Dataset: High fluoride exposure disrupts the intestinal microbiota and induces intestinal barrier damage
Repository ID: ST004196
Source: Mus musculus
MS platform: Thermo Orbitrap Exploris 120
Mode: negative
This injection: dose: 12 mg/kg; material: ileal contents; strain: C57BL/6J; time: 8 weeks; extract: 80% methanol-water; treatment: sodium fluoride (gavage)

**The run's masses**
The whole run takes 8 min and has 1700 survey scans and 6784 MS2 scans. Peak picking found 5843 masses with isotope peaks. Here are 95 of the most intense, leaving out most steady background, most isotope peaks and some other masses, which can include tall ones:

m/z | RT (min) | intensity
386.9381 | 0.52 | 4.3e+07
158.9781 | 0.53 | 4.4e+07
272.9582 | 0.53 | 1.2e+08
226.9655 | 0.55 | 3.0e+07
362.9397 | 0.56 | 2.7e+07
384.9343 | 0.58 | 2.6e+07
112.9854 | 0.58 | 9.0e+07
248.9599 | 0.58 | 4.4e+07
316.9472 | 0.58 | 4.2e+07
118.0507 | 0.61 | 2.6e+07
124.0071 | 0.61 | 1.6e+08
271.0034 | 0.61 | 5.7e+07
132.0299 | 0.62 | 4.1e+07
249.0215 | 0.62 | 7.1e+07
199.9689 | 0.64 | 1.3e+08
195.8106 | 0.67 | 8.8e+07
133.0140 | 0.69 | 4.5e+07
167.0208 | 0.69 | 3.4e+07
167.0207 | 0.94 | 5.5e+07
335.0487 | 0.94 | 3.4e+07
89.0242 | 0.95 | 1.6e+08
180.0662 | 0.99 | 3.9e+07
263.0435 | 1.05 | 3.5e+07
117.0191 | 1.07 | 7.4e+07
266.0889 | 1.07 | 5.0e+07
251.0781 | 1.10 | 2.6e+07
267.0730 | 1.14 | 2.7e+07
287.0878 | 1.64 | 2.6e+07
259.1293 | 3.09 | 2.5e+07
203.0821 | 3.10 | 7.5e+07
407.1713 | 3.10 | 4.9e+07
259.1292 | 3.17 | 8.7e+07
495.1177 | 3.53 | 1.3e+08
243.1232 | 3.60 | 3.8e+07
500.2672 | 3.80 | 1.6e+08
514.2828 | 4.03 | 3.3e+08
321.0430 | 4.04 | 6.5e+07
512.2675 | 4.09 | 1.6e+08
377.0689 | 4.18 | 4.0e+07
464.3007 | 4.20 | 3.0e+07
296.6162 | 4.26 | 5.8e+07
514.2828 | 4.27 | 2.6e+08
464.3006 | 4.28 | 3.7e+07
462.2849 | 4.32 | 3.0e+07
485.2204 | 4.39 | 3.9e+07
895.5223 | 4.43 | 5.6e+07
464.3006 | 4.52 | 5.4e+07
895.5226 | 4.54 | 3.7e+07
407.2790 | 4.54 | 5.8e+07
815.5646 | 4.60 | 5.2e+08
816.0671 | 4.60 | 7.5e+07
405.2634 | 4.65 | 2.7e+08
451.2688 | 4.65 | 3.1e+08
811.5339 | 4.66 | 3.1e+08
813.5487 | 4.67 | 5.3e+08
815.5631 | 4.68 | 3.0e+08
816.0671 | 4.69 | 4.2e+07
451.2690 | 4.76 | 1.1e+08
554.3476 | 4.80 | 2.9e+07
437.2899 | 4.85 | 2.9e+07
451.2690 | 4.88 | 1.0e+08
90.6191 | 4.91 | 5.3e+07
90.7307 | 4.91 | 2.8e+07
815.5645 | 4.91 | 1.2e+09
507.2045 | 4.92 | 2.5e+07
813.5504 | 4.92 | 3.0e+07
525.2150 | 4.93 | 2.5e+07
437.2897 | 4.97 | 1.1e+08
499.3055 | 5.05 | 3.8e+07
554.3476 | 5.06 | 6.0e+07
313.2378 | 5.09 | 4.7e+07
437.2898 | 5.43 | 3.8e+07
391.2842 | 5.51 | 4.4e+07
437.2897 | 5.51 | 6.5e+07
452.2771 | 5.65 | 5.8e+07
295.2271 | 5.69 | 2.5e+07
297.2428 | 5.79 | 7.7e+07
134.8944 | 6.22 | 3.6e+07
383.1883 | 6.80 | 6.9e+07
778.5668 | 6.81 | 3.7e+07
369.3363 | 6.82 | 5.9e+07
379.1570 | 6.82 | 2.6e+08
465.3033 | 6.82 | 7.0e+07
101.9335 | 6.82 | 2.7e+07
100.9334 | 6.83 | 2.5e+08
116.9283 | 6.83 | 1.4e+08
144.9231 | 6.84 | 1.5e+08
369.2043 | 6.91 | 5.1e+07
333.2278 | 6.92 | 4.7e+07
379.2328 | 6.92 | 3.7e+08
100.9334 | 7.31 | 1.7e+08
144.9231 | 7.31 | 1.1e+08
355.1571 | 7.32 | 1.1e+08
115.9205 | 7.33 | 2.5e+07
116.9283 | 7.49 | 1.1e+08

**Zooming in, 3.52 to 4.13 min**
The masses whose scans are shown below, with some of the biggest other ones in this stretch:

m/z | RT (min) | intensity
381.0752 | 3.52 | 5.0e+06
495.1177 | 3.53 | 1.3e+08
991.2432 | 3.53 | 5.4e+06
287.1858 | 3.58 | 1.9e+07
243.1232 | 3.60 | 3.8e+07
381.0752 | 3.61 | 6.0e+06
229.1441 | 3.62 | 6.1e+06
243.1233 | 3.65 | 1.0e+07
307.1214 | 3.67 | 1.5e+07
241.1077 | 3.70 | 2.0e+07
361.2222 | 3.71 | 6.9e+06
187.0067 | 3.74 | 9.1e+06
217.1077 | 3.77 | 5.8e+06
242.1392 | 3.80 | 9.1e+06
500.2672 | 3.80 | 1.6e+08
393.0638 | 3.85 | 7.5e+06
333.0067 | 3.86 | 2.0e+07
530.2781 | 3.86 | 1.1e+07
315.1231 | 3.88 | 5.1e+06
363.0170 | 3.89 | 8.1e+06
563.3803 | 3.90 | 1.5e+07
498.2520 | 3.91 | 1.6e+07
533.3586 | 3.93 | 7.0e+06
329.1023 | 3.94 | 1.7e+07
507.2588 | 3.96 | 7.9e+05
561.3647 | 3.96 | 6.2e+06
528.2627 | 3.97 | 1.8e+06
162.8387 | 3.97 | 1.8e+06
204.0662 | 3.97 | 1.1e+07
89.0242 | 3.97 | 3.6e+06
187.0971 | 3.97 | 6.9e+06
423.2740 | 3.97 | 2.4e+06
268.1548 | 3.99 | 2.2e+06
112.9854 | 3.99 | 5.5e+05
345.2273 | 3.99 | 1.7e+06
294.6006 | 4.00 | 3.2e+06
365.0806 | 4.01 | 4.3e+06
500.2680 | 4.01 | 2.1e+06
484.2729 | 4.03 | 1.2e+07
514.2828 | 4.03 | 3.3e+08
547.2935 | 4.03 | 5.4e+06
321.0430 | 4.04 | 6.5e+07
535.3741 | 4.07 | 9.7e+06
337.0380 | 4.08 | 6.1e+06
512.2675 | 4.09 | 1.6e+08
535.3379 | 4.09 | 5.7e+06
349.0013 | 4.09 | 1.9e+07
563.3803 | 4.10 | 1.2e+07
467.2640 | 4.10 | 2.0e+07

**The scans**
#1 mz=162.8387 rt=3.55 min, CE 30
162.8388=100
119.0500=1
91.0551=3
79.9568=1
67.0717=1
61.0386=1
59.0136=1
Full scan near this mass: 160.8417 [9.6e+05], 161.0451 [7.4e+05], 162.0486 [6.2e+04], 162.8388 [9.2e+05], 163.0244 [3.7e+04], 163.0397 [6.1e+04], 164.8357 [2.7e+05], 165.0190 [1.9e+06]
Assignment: Not annotated.

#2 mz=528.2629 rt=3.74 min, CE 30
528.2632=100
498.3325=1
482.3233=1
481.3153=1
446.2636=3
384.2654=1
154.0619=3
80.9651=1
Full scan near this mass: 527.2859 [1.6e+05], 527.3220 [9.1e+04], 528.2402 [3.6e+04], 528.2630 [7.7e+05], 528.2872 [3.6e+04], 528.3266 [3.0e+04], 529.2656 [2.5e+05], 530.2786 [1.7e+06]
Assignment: Best ion formula, uncertain: C26H42NO8S-. This scan alone may not settle the call.

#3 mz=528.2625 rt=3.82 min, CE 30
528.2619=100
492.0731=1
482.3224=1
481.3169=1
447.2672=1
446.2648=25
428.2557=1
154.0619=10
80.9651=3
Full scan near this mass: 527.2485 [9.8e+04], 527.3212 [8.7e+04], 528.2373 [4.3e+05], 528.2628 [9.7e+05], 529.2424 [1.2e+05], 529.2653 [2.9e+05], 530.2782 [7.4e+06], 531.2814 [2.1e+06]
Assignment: Best ion formula, uncertain: C26H42NO8S-. This scan alone may not settle the call.

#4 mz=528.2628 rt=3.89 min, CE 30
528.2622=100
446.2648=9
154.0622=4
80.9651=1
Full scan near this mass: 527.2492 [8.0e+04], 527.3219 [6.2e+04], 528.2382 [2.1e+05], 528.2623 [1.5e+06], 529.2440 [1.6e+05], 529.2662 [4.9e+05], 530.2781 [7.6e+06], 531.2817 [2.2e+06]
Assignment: Best ion formula, uncertain: C26H42NO8S-. This scan alone may not settle the call.

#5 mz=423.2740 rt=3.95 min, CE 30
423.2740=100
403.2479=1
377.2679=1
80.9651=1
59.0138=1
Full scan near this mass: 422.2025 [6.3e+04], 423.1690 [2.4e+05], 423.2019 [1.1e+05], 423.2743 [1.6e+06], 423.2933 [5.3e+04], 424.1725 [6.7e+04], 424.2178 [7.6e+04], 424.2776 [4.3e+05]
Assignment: Best ion formula, uncertain: C24H39O6-.

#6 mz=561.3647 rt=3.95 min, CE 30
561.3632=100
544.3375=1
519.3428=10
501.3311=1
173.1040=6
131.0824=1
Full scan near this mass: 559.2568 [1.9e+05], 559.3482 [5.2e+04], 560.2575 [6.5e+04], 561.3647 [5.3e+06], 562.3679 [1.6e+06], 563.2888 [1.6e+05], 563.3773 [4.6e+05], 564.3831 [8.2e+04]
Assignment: Ion C30H49N4O6-, likely [M-H]- of C30H50N4O6; structure open.
Ranked candidates for C30H50N4O6 [M-H]-: CC(CCC(=O)NC(CCCNC(=N)N)C(=O)O)C1CCC2C3C(O)CC4CC(=O)CCC4(C)C3CC(O)C12C (in silico): 10% | CC(CCC(=O)NC(CCCNC(=N)N)C(=O)O)C1CCC2C3C(=O)C(O)C4CC(O)CCC4(C)C3CCC12C (in silico): 4% | not listed: 86%
Assigned peaks: 131.0824 C5H11N2O2- | 173.1040 C6H13N4O2- | 501.3311 C29H45N2O5- | 519.3428 C29H47N2O6- | 544.3375 C30H46N3O6- | 561.3632 precursor

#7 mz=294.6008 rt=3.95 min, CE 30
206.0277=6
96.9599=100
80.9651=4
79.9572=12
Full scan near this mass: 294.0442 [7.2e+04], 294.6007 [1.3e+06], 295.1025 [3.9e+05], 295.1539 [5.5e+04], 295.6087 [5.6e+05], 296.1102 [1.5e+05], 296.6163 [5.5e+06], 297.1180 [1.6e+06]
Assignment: Likely multiply charged ion. This ion alone may not settle the call.

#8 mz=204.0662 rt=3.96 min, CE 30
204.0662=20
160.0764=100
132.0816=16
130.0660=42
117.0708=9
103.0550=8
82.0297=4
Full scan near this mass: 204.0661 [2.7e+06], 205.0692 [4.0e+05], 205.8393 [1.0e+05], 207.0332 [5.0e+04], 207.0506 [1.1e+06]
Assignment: Composition C11H10NO3-; not identified further.
Assigned peaks: 103.0550 C8H7- | 117.0708 C9H9- | 130.0660 C9H8N- | 132.0816 C9H10N- | 160.0764 C10H10NO- | 204.0662 precursor

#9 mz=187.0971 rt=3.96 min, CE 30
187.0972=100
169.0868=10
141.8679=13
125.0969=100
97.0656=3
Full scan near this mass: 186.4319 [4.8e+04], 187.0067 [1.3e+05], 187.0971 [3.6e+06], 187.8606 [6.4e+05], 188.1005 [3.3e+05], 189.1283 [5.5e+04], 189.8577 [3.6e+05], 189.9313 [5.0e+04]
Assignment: Ion C9H15O4-, likely [M-H]- of C9H16O4; structure open.
Ranked candidates for C9H16O4 [M-H]-: Azelaic acid, O=C(O)CCCCCCCC(=O)O: 30% | not listed: 70%
Assigned peaks: 125.0969 C8H13O- | 169.0868 C9H13O3- | 187.0972 precursor

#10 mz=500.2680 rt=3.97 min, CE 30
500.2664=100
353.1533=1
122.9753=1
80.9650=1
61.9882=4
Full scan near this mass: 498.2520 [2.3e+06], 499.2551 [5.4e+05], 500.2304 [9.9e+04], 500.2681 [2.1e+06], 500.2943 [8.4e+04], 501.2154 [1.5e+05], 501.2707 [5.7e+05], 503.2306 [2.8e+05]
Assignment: Best ion formula, uncertain: C25H42NO7S-. This scan alone may not settle the call.
Assigned peaks: 80.9650 HO3S- | 122.9753 C2H3O4S- | 500.2664 precursor

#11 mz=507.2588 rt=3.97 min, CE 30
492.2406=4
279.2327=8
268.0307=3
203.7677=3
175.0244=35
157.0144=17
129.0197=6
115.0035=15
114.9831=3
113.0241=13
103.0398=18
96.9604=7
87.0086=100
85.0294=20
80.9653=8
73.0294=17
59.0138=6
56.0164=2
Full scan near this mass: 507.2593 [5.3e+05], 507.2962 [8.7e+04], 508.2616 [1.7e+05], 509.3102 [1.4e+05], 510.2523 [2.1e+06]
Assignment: Ion C27H39O9-, likely [M-H]- of C27H40O9; structure open. This scan alone may not settle the call.
Assigned peaks: 59.0138 C2H3O2- | 73.0294 C3H5O2- | 85.0294 C4H5O2- | 87.0086 C3H3O3- | 103.0398 C4H7O3- | 113.0241 C5H5O3- | 115.0035 C4H3O4- | 129.0197 C5H5O4- | 157.0144 C6H5O5- | 175.0244 C6H7O6- | 279.2327 C18H31O2-

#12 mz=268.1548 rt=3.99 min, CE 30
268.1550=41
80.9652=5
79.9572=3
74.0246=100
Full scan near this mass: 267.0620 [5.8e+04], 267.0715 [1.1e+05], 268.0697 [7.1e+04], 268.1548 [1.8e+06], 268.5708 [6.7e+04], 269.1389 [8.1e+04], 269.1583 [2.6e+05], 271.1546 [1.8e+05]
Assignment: Best ion formula, uncertain: C14H22NO4-. Class: Carboxylic acids and derivatives.
Assigned peaks: 74.0246 C2H4NO2- | 268.1550 precursor

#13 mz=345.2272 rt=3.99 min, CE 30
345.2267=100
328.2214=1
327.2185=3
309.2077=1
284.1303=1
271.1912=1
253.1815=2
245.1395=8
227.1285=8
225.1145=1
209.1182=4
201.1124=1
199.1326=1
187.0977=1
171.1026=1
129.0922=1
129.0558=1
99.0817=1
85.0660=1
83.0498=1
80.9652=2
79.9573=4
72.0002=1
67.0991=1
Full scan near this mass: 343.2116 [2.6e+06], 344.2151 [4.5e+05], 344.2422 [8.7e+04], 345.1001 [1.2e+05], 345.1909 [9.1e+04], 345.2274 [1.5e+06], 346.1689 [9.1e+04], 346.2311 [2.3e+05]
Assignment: Composition C18H33O6-; not identified further. Class: Fatty Acyls.
Assigned peaks: 83.0498 C5H7O- | 85.0660 C5H9O- | 99.0817 C6H11O- | 129.0558 C6H9O3- | 129.0922 C7H13O2- | 171.1026 C9H15O3- | 187.0977 C9H15O4- | 201.1124 C10H17O4- | 227.1285 C12H19O4- | 245.1395 C12H21O5- | 271.1912 C15H27O4- | 345.2267 precursor

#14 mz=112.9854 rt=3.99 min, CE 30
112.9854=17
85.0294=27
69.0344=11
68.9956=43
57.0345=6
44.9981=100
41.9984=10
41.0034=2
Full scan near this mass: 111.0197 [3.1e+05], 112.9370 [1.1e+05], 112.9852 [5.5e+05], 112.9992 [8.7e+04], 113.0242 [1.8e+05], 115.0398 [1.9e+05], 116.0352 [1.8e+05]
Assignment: Ion C2F3O2-, likely [M-H]- of C2HF3O2; structure open.

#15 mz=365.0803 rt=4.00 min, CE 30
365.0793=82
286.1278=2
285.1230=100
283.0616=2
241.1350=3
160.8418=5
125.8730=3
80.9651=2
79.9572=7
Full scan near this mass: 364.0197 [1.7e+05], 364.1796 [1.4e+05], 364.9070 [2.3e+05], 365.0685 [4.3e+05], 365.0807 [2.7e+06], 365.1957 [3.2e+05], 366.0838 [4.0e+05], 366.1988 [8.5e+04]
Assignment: Ion C16H17N2O6S-, likely [M-H]- of C16H18N2O6S; structure open.
Assigned peaks: 285.1230 C16H17N2O3- | 365.0793 precursor

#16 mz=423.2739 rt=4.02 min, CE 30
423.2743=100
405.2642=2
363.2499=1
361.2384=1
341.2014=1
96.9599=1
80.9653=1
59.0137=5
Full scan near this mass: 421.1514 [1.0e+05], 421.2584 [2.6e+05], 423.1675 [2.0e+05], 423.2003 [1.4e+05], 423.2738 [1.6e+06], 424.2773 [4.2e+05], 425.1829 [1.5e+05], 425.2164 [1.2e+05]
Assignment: Composition C24H39O6-; not identified further.
Assigned peaks: 59.0137 C2H3O2- | 361.2384 C22H33O4- | 405.2642 C24H37O5- | 423.2743 precursor

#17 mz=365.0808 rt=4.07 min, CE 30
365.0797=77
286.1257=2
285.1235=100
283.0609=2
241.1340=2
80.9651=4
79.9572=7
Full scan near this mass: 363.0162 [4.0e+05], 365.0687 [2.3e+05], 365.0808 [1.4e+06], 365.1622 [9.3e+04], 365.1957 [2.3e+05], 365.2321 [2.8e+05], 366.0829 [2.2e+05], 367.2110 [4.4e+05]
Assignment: Ion C16H17N2O6S-, likely [M-H]- of C16H18N2O6S; structure open.
Assigned peaks: 285.1235 C16H17N2O3- | 365.0797 precursor

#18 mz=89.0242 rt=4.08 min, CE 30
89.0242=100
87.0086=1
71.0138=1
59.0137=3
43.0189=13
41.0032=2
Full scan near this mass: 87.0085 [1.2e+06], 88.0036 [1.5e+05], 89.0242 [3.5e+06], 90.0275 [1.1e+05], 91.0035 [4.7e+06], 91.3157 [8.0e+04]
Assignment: Composition C3H5O3-; not identified further.
Assigned peaks: 41.0032 C2HO- | 43.0189 C2H3O- | 59.0137 C2H3O2- | 71.0138 C3H3O2- | 89.0242 precursor

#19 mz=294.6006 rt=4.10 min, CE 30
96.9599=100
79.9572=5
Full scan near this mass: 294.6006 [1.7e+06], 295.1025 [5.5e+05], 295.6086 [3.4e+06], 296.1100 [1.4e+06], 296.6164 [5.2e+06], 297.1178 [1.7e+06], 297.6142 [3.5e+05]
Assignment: Likely multiply charged ion. This ion alone may not settle the call.

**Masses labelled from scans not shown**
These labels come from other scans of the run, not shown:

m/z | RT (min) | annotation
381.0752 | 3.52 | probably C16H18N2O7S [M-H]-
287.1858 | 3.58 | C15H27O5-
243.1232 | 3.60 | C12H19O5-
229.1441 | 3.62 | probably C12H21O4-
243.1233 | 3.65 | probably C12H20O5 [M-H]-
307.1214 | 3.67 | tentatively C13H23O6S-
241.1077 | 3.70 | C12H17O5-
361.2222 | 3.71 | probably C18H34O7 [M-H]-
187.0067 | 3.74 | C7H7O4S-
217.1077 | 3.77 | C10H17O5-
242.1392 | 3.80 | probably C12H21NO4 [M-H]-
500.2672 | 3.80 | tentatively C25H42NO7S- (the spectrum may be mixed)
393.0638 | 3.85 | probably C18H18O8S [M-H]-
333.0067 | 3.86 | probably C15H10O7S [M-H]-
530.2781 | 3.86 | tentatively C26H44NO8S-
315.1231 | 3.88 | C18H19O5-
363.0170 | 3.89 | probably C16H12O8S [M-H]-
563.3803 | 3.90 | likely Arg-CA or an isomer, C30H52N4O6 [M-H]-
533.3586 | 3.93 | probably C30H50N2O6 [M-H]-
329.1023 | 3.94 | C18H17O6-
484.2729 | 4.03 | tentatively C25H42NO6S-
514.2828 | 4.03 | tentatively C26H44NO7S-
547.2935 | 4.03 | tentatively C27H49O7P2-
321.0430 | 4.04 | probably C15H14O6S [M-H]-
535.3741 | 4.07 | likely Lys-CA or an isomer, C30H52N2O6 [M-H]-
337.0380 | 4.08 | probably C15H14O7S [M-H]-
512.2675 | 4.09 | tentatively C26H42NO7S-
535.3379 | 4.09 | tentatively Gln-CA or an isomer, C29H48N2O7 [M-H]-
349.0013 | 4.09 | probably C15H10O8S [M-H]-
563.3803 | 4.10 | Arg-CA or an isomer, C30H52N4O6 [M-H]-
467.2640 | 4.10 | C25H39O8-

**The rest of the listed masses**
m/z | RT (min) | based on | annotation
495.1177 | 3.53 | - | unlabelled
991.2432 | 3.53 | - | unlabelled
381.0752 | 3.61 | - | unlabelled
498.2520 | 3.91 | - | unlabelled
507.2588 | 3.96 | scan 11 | probably C27H40O9 [M-H]-
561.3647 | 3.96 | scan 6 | probably C30H50N4O6 [M-H]-
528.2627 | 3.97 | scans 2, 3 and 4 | tentatively C26H42NO8S-
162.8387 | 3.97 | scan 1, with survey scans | probably an isotope peak of 160.8416
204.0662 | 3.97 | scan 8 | C11H10NO3-
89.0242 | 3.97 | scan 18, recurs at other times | C3H5O3- (perhaps background, or a peak's tail)
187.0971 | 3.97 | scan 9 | probably C9H16O4 [M-H]-
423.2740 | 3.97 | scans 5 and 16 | tentatively C24H39O6-
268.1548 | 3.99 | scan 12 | tentatively C14H22NO4-
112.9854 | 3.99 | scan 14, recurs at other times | probably C2HF3O2 [M-H]- (perhaps background, or a peak's tail)
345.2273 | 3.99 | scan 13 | C18H33O6-
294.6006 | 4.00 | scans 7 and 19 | probably a multiply charged ion
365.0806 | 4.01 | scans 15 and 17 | probably C16H18N2O6S [M-H]-
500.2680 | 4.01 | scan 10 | tentatively C25H42NO7S-